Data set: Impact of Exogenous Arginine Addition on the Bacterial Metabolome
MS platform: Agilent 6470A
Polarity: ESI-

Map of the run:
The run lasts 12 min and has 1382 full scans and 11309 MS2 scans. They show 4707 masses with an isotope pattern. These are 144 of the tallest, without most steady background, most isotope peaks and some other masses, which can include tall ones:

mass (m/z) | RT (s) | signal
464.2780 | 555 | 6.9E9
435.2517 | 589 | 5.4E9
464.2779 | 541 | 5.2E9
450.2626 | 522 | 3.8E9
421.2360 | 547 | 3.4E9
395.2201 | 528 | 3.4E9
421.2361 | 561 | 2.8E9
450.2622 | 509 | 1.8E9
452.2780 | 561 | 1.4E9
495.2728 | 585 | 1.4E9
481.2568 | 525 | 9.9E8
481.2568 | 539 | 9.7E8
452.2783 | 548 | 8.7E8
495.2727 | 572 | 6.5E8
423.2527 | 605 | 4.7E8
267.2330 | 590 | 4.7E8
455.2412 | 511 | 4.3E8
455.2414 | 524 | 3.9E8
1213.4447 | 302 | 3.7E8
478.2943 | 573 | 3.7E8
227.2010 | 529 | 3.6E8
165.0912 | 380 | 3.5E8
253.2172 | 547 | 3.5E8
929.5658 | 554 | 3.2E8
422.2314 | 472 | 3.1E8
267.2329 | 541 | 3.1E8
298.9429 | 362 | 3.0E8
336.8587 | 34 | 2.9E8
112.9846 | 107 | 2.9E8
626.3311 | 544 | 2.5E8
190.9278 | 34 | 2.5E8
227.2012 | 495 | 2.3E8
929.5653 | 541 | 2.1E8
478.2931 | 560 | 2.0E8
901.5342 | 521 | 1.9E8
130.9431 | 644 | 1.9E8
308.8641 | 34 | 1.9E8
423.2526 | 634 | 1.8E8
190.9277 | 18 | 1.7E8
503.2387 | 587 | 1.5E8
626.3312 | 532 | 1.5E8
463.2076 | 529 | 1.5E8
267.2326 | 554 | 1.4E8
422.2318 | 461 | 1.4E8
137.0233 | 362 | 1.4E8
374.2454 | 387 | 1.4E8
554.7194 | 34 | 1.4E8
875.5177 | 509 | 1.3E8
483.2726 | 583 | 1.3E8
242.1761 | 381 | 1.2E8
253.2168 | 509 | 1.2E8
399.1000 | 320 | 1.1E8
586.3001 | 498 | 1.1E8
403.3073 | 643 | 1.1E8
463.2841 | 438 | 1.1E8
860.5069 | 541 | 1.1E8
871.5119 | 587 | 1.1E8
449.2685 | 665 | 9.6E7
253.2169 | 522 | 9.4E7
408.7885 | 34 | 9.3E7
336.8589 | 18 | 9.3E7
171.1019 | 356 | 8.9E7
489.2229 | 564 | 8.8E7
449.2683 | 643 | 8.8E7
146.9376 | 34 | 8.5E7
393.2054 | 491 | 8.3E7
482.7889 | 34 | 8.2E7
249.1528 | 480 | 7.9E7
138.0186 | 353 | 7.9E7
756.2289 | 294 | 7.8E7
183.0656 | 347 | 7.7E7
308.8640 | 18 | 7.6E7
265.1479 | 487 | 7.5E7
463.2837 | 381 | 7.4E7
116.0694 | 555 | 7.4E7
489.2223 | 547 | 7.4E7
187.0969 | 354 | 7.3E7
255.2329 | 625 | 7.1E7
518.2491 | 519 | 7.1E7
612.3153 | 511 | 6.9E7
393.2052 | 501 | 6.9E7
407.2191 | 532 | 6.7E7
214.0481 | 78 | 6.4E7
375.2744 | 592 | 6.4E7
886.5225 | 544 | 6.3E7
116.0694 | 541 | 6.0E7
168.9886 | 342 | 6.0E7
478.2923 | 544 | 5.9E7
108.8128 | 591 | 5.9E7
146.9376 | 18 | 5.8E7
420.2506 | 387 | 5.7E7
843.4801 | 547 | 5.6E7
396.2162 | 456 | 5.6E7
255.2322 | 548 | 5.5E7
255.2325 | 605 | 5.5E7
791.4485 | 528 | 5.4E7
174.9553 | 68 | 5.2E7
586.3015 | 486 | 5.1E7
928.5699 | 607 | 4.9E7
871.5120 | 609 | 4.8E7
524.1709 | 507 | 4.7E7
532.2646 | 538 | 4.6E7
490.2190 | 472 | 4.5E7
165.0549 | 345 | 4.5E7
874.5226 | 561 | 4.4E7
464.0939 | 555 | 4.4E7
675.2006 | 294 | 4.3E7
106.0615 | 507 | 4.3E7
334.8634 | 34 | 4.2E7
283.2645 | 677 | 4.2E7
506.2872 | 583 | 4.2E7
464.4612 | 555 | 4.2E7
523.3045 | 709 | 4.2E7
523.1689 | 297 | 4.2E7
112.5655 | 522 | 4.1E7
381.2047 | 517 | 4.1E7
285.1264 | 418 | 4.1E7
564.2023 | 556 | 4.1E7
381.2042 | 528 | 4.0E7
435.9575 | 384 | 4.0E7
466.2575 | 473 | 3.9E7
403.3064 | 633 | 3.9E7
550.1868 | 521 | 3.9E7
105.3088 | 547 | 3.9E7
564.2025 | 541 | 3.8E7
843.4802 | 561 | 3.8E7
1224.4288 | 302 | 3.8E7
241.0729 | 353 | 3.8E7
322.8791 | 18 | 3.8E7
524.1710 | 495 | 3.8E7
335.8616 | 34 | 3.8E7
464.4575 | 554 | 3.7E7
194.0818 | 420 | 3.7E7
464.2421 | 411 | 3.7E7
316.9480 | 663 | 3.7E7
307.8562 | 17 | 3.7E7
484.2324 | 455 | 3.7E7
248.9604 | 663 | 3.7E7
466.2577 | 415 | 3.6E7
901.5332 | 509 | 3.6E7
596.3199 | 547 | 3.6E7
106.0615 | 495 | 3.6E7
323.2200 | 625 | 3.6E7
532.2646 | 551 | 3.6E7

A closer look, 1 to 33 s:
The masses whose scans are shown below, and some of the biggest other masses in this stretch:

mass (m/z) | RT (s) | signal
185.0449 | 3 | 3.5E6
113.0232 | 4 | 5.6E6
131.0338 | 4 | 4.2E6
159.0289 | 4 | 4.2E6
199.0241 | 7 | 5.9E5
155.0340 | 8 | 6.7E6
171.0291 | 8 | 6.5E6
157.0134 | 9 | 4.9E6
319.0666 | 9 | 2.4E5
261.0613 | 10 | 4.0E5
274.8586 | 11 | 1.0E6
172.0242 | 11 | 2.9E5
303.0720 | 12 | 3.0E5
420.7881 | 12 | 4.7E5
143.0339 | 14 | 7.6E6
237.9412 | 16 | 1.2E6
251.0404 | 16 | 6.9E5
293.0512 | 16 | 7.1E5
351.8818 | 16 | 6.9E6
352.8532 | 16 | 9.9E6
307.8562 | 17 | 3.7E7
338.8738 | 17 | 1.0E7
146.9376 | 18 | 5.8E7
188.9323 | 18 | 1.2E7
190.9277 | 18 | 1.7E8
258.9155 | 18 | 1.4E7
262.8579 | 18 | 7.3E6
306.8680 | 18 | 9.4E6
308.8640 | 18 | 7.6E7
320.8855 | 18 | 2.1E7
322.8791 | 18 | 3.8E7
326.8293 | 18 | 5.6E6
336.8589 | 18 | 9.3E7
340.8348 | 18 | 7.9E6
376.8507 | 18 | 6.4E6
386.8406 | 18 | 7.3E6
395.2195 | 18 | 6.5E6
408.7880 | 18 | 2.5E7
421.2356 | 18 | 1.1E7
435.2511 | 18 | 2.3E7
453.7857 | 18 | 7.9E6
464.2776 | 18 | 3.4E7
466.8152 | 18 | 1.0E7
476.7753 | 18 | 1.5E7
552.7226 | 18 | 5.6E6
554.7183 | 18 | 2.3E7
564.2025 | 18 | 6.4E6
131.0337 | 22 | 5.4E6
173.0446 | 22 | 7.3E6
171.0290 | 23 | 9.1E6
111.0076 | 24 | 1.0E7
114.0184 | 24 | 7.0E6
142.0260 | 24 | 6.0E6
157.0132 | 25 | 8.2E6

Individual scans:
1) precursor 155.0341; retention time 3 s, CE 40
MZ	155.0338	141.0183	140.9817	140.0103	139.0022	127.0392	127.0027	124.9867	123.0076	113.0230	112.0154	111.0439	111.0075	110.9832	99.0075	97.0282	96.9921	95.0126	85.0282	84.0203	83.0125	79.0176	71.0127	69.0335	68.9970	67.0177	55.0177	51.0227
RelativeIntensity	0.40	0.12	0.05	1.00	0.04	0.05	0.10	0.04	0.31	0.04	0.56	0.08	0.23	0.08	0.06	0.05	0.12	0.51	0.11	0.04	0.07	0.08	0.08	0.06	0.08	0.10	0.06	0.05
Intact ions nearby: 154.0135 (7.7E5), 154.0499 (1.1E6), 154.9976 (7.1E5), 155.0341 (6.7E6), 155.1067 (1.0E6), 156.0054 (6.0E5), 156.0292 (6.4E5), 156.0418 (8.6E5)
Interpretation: Ion formula C7H7O4-; adduct and structure open. Estimated probability 0.92.
Assigned peaks:
  155.0338 = C7H7O4- (precursor)
  141.0183 = C6H5O4- (loss of CH2)
  140.0103 = C6H4O4-•
  127.0392 = C6H7O3- (loss of CO)
  127.0027 = C5H3O4- (loss of C2H4)
  113.0230 = C5H5O3- (loss of C2H2O)
  112.0154 = C5H4O3-•
  111.0439 = C6H7O2- (loss of CO2)
  111.0075 = C5H3O3- (loss of C2H4O)
  99.0075 = C4H3O3- (loss of C3H4O)
  97.0282 = C5H5O2- (loss of C2H2O2)
  96.9921 = C4HO3- (loss of C3H6O)
  95.0126 = C5H3O2- (loss of C2H4O2)
  85.0282 = C4H5O2- (loss of C3H2O2)
  83.0125 = C4H3O2- (loss of C3H4O2)
  79.0176 = C5H3O- (loss of C2H4O3)
  71.0127 = C3H3O2- (loss of C4H4O2)
  69.0335 = C4H5O- (loss of C3H2O3)
  68.9970 = C3HO2- (loss of C4H6O2)
  67.0177 = C4H3O- (loss of C3H4O3)
  55.0177 = C3H3O- (loss of C4H4O3)
  51.0227 = C4H3- (loss of C3H4O4)

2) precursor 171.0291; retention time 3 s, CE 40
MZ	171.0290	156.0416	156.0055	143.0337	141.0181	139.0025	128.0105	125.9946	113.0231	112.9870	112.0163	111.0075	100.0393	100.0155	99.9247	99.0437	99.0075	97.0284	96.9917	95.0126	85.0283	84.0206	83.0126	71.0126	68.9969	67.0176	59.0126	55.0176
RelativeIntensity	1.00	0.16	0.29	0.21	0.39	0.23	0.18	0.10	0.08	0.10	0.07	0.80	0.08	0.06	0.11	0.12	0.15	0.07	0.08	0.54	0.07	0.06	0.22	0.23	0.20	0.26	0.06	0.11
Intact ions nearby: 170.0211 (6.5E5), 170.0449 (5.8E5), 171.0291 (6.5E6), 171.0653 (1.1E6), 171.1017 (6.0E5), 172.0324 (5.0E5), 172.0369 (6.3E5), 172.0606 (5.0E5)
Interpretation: Ion formula C7H7O5-; adduct and structure open. Estimated probability 0.91.
Assigned peaks:
  171.0290 = C7H7O5- (precursor)
  156.0055 = C6H4O5-•
  143.0337 = C6H7O4- (loss of CO)
  141.0181 = C6H5O4- (loss of CH2O)
  128.0105 = C5H4O4-•
  113.0231 = C5H5O3- (loss of C2H2O2)
  112.9870 = C4HO4- (loss of C3H6O)
  111.0075 = C5H3O3- (loss of C2H4O2)
  99.0437 = C5H7O2- (loss of C2O3)
  99.0075 = C4H3O3- (loss of C3H4O2)
  97.0284 = C5H5O2- (loss of C2H2O3)
  96.9917 = C4HO3- (loss of C3H6O2)
  95.0126 = C5H3O2- (loss of C2H4O3)
  85.0283 = C4H5O2- (loss of C3H2O3)
  83.0126 = C4H3O2- (loss of C3H4O3)
  71.0126 = C3H3O2- (loss of C4H4O3)
  68.9969 = C3HO2- (loss of C4H6O3)
  67.0176 = C4H3O- (loss of C3H4O4)
  59.0126 = C2H3O2- (loss of C5H4O3)
  55.0176 = C3H3O- (loss of C4H4O4)

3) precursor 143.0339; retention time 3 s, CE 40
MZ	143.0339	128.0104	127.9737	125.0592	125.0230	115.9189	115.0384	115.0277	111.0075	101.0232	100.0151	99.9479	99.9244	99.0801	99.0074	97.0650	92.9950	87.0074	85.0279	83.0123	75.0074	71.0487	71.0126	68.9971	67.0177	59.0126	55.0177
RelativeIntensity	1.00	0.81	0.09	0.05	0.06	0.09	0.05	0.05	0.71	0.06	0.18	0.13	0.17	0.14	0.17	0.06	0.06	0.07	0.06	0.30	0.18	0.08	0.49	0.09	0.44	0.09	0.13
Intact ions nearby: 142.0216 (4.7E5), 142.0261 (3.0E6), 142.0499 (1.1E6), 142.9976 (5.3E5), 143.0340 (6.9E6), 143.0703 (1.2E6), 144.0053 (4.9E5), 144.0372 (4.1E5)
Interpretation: Ion formula C6H7O4-; adduct and structure open. Estimated probability 0.91.
Assigned peaks:
  143.0339 = C6H7O4- (precursor)
  128.0104 = C5H4O4-•
  125.0230 = C6H5O3- (loss of H2O)
  115.0384 = C5H7O3- (loss of CO)
  111.0075 = C5H3O3- (loss of CH4O)
  101.0232 = C4H5O3- (loss of C2H2O)
  99.0074 = C4H3O3- (loss of C2H4O)
  87.0074 = C3H3O3- (loss of C3H4O)
  85.0279 = C4H5O2- (loss of C2H2O2)
  83.0123 = C4H3O2- (loss of C2H4O2)
  75.0074 = C2H3O3- (loss of C4H4O)
  71.0487 = C4H7O- (loss of C2O3)
  71.0126 = C3H3O2- (loss of C3H4O2)
  68.9971 = C3HO2- (loss of C3H6O2)
  67.0177 = C4H3O- (loss of C2H4O3)
  59.0126 = C2H3O2- (loss of C4H4O2)
  55.0177 = C3H3O- (loss of C3H4O3)

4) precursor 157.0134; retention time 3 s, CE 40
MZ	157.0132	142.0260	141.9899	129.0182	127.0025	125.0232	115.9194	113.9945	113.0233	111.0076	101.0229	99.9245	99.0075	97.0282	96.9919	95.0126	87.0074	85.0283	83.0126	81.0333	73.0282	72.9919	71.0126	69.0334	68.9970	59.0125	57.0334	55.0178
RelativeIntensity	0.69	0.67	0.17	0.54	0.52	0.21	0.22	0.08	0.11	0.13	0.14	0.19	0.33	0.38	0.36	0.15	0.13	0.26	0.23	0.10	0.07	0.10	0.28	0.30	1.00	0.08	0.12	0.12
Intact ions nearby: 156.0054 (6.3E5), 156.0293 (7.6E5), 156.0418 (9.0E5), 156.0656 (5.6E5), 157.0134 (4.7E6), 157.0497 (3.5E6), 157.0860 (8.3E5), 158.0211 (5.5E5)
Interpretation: Ion formula C6H5O5-; adduct and structure open. Estimated probability 0.91.
Assigned peaks:
  157.0132 = C6H5O5- (precursor)
  129.0182 = C5H5O4- (loss of CO)
  127.0025 = C5H3O4- (loss of CH2O)
  113.0233 = C5H5O3- (loss of CO2)
  111.0076 = C5H3O3- (loss of CH2O2)
  101.0229 = C4H5O3- (loss of C2O2)
  99.0075 = C4H3O3- (loss of C2H2O2)
  96.9919 = C4HO3- (loss of C2H4O2)
  95.0126 = C5H3O2- (loss of CH2O3)
  87.0074 = C3H3O3- (loss of C3H2O2)
  85.0283 = C4H5O2- (loss of C2O3)
  83.0126 = C4H3O2- (loss of C2H2O3)
  73.0282 = C3H5O2- (loss of C3O3)
  72.9919 = C2HO3- (loss of C4H4O2)
  71.0126 = C3H3O2- (loss of C3H2O3)
  69.0334 = C4H5O- (loss of C2O4)
  68.9970 = C3HO2- (loss of C3H4O3)
  59.0125 = C2H3O2- (loss of C4H2O3)
  57.0334 = C3H5O- (loss of C3O4)
  55.0178 = C3H3O- (loss of C3H2O4)

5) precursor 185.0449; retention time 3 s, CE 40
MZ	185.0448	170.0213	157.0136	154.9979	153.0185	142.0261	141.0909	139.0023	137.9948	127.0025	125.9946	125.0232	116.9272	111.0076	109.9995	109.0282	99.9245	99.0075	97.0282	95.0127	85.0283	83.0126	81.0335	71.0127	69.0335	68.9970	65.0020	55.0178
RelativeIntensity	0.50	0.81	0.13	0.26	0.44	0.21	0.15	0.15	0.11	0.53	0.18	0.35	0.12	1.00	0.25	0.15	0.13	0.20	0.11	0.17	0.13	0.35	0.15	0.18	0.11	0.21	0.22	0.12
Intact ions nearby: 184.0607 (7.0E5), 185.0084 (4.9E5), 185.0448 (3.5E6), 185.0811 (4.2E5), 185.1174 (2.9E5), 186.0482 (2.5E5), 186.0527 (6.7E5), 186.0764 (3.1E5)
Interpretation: Best ion formula, uncertain: C8H9O5-. Estimated probability 0.77.
Assigned peaks:
  185.0448 = C8H9O5- (precursor)
  170.0213 = C7H6O5-•
  157.0136 = C6H5O5- (loss of C2H4)
  153.0185 = C7H5O4- (loss of CH4O)
  142.0261 = C6H6O4-•
  127.0025 = C5H3O4- (loss of C3H6O)
  125.0232 = C6H5O3- (loss of C2H4O2)
  111.0076 = C5H3O3- (loss of C3H6O2)
  109.0282 = C6H5O2- (loss of C2H4O3)
  99.0075 = C4H3O3- (loss of C4H6O2)
  97.0282 = C5H5O2- (loss of C3H4O3)
  95.0127 = C5H3O2- (loss of C3H6O3)
  85.0283 = C4H5O2- (loss of C4H4O3)
  83.0126 = C4H3O2- (loss of C4H6O3)
  81.0335 = C5H5O- (loss of C3H4O4)
  71.0127 = C3H3O2- (loss of C5H6O3)
  69.0335 = C4H5O- (loss of C4H4O4)
  68.9970 = C3HO2- (loss of C5H8O3)
  65.0020 = C4HO- (loss of C4H8O4)
  55.0178 = C3H3O- (loss of C5H6O4)

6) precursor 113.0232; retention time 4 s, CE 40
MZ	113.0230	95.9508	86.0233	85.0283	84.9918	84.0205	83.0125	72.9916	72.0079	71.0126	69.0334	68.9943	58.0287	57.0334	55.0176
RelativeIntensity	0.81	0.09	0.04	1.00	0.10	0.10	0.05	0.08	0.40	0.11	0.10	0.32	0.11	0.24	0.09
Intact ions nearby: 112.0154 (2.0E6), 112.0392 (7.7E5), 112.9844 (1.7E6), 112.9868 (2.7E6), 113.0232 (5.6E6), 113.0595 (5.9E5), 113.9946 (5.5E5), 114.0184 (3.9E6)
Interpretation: Ion formula C5H5O3-; adduct and structure open. Possibly formed in the source. Estimated probability 0.94.
Assigned peaks:
  113.0230 = C5H5O3- (precursor)
  85.0283 = C4H5O2- (loss of CO)
  84.9918 = C3HO3- (loss of C2H4)
  83.0125 = C4H3O2- (loss of CH2O)
  72.9916 = C2HO3- (loss of C3H4)
  71.0126 = C3H3O2- (loss of C2H2O)
  69.0334 = C4H5O- (loss of CO2)
  57.0334 = C3H5O- (loss of C2O2)
  55.0176 = C3H3O- (loss of C2H2O2)

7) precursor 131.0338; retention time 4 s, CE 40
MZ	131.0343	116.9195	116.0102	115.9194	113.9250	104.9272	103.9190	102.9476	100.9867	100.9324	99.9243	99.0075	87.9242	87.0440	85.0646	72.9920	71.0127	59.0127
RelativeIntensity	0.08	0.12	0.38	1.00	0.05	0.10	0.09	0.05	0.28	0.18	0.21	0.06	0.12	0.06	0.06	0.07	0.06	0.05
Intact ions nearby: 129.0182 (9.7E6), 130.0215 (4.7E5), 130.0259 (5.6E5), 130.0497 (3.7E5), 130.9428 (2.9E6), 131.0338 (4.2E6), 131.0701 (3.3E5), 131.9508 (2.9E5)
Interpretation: Best ion formula, uncertain: C5H7O4-. Some main peaks are unassigned, so the spectrum may be mixed.

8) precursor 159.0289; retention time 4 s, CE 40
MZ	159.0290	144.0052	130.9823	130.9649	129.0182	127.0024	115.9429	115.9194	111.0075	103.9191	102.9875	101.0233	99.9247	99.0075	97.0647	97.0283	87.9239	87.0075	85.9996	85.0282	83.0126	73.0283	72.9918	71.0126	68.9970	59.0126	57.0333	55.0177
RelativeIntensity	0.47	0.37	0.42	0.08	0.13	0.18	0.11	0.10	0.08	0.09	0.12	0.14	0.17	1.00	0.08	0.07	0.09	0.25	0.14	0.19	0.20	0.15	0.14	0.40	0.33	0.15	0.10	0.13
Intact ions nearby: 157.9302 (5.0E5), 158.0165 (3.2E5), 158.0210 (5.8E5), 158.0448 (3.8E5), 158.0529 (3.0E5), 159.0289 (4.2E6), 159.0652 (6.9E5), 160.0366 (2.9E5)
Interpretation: Ion formula C6H7O5-; adduct and structure open. Estimated probability 0.92.
Assigned peaks:
  159.0290 = C6H7O5- (precursor)
  144.0052 = C5H4O5-•
  129.0182 = C5H5O4- (loss of CH2O)
  127.0024 = C5H3O4- (loss of CH4O)
  111.0075 = C5H3O3- (loss of CH4O2)
  101.0233 = C4H5O3- (loss of C2H2O2)
  99.0075 = C4H3O3- (loss of C2H4O2)
  97.0283 = C5H5O2- (loss of CH2O3)
  87.0075 = C3H3O3- (loss of C3H4O2)
  85.0282 = C4H5O2- (loss of C2H2O3)
  83.0126 = C4H3O2- (loss of C2H4O3)
  73.0283 = C3H5O2- (loss of C3H2O3)
  72.9918 = C2HO3- (loss of C4H6O2)
  71.0126 = C3H3O2- (loss of C3H4O3)
  68.9970 = C3HO2- (loss of C3H6O3)
  59.0126 = C2H3O2- (loss of C4H4O3)
  57.0333 = C3H5O- (loss of C3H2O4)
  55.0177 = C3H3O- (loss of C3H4O4)

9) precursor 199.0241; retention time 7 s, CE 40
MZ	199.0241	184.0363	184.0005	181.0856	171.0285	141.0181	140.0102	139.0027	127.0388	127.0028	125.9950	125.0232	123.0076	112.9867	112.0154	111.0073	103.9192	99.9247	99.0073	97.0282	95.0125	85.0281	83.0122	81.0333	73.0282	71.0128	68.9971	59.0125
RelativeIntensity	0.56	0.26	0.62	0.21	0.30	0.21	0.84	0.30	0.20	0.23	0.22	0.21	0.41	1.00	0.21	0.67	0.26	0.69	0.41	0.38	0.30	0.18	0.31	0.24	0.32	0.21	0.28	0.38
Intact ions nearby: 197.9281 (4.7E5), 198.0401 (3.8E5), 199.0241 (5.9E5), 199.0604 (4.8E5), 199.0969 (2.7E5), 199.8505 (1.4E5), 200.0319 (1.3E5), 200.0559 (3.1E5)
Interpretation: Ion formula C8H7O6-; adduct and structure open. Estimated probability 0.98.
Assigned peaks:
  199.0241 = C8H7O6- (precursor)
  184.0005 = C7H4O6-•
  171.0285 = C7H7O5- (loss of CO)
  141.0181 = C6H5O4- (loss of C2H2O2)
  140.0102 = C6H4O4-•
  127.0388 = C6H7O3- (loss of C2O3)
  127.0028 = C5H3O4- (loss of C3H4O2)
  125.0232 = C6H5O3- (loss of C2H2O3)
  112.9867 = C4HO4- (loss of C4H6O2)
  112.0154 = C5H4O3-•
  111.0073 = C5H3O3- (loss of C3H4O3)
  99.0073 = C4H3O3- (loss of C4H4O3)
  97.0282 = C5H5O2- (loss of C3H2O4)
  95.0125 = C5H3O2- (loss of C3H4O4)
  85.0281 = C4H5O2- (loss of C4H2O4)
  83.0122 = C4H3O2- (loss of C4H4O4)
  81.0333 = C5H5O- (loss of C3H2O5)
  71.0128 = C3H3O2- (loss of C5H4O4)
  68.9971 = C3HO2- (loss of C5H6O4)
  59.0125 = C2H3O2- (loss of C6H4O4)

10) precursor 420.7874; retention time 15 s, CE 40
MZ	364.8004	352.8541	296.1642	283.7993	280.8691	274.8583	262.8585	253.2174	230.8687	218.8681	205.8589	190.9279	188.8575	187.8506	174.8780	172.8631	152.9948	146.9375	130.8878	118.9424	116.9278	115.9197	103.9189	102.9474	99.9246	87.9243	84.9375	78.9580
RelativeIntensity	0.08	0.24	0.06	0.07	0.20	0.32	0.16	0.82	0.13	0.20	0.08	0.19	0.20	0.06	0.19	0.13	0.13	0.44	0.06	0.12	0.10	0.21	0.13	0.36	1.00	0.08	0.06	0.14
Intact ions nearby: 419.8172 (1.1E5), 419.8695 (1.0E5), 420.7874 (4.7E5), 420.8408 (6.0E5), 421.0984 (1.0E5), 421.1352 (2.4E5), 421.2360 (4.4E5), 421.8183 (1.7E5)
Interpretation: Reads as inorganic or metal-containing ion. Estimated probability 0.80. The spectrum may be mixed.

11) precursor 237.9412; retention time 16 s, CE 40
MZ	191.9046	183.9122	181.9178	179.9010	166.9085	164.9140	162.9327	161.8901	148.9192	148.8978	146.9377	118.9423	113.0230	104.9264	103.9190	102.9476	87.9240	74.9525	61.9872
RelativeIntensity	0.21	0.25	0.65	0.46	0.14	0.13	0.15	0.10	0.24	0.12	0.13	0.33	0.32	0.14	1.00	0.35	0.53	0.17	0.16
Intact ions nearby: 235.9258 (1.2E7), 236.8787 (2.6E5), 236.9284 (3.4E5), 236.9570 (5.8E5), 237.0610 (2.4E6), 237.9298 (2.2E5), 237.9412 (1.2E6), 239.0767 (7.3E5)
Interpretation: Reads as inorganic or metal-containing ion. Estimated probability 0.80.

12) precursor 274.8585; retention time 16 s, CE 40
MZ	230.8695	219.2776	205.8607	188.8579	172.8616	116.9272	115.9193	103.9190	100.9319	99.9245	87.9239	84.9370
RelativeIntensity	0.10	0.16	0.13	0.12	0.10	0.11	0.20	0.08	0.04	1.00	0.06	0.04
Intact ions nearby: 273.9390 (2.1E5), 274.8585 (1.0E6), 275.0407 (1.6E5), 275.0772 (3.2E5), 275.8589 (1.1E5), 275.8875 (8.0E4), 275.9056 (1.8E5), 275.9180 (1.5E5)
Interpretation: Reads as inorganic or metal-containing ion. Estimated probability 0.80.

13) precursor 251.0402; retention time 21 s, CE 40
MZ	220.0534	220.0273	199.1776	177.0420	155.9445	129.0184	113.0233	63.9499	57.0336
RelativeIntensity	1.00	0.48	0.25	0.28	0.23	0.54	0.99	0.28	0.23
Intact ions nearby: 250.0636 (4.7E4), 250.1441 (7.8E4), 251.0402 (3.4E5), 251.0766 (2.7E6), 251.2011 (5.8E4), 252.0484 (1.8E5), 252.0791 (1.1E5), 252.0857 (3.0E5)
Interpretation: Reads as inorganic or metal-containing ion. This scan alone may not settle the call. Estimated probability 0.78. The spectrum may be mixed.

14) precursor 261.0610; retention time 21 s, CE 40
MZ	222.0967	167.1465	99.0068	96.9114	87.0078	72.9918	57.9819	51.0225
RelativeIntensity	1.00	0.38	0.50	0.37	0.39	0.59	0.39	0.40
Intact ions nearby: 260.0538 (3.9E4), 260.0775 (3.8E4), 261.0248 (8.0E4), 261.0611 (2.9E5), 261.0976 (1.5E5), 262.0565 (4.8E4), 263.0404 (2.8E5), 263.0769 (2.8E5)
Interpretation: Best ion formula, uncertain: C10H13O8-. This scan alone may not settle the call. Some main peaks are unassigned, so the spectrum may be mixed.

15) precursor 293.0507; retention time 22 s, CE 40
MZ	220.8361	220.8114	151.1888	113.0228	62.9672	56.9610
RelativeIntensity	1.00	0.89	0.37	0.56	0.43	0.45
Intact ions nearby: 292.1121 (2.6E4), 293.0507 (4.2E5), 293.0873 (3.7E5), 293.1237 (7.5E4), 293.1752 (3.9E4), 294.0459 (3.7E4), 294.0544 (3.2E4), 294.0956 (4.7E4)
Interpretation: Reads as inorganic or metal-containing ion. Estimated probability 0.65. The spectrum may be mixed.

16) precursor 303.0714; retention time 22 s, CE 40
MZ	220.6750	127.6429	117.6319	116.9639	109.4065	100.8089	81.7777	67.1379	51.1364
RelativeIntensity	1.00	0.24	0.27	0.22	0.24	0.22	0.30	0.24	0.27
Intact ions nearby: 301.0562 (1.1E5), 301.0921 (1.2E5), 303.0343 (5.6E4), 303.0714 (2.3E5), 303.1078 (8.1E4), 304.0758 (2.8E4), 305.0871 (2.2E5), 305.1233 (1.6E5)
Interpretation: Best ion formula, uncertain: C12H15O9-. Another ion of the same compound would help confirm this. Some main peaks are unassigned, so the spectrum may be mixed.

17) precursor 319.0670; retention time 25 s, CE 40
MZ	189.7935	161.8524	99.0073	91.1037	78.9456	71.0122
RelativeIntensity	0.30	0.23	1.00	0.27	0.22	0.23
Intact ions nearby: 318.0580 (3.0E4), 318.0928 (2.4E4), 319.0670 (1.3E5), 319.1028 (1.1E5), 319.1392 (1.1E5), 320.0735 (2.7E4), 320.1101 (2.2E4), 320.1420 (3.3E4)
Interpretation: Ranked ion formulas (unconfirmed): C13H11N4O6-, score 0.20. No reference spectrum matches. The spectrum may be mixed.

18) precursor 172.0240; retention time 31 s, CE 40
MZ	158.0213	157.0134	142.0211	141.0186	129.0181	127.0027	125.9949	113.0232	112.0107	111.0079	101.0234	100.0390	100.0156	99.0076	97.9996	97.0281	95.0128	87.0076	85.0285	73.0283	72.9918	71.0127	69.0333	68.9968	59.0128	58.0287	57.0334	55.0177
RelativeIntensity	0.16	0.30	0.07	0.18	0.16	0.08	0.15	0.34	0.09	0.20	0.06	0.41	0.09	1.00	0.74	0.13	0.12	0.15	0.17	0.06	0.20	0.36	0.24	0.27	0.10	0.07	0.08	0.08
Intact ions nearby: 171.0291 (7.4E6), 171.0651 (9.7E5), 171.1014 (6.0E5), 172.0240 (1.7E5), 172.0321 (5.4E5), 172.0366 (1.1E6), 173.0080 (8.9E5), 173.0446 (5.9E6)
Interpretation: Ranked ion formulas (unconfirmed): C6H6NO5-, score 0.81. If C6H6NO5-: peaks explained: 129.0181 C5H5O4-, 127.0027 C5H3O4-, 113.0232 C5H5O3-, 111.0079 C5H3O3-, 101.0234 C4H5O3-, 100.0390 C4H6NO2-, 99.0076 C4H3O3-, 97.0281 C5H5O2-, 95.0128 C5H3O2-, 87.0076 C3H3O3-, 85.0285 C4H5O2-, 73.0283 C3H5O2-, 72.9918 C2HO3-, 71.0127 C3H3O2-, 69.0333 C4H5O-, 68.9968 C3HO2-, 59.0128 C2H3O2-, 58.0287 C2H4NO-, 57.0334 C3H5O-, 55.0177 C3H3O-. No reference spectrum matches. The spectrum may be mixed.

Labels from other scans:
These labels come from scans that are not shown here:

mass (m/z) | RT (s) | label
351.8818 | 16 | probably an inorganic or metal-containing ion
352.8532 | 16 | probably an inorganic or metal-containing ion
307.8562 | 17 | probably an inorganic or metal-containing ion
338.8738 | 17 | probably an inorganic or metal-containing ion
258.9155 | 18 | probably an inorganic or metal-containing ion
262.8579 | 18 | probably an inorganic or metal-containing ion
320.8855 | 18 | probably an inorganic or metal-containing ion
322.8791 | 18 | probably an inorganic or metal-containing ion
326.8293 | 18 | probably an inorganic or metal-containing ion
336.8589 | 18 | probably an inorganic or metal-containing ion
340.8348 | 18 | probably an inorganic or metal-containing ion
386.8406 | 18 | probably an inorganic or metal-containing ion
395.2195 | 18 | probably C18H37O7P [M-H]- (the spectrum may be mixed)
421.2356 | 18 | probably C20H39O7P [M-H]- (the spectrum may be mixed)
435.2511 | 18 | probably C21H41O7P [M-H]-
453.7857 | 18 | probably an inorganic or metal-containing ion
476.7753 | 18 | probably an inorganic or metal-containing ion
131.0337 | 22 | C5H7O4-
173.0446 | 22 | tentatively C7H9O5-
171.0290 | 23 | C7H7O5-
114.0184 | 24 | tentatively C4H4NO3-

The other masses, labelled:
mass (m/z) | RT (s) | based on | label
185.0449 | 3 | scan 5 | tentatively C8H9O5-
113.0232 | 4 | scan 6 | probably C5H5O3-
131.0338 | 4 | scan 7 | tentatively C5H7O4- (the spectrum may be mixed)
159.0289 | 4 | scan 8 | C6H7O5-
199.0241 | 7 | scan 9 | C8H7O6-
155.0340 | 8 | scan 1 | C7H7O4-
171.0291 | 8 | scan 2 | C7H7O5-
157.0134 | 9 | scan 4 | C6H5O5-
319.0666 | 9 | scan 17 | unlabelled
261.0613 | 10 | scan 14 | tentatively C10H13O8- (the spectrum may be mixed)
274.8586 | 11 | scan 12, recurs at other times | probably an inorganic or metal-containing ion (perhaps background, or a peak's tail)
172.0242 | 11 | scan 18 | unlabelled
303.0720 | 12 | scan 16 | tentatively C12H15O9- (the spectrum may be mixed)
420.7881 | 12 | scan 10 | probably an inorganic or metal-containing ion
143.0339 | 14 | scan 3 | C6H7O4-
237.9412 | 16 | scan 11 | probably an inorganic or metal-containing ion
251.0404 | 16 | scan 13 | probably an inorganic or metal-containing ion
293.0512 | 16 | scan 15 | probably an inorganic or metal-containing ion
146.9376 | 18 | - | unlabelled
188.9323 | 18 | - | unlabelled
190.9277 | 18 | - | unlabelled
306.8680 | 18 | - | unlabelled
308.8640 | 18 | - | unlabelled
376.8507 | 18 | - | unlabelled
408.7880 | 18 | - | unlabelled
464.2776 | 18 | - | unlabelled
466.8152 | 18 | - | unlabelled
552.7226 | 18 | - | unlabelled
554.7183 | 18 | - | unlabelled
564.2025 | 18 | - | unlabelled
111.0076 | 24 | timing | probably [M-H]- of the molecule that gives 171.0290 (C5H4O3)
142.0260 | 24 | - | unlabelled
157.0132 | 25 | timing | probably [M+HCOO]- of the molecule that gives 171.0290 (C5H4O3)

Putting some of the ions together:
- At 23 s, 3 masses probably come from one molecule, C5H4O3: 171.0290 [M+CH3COO]-, 111.0076 [M-H]- and 157.0132 [M+HCOO]-.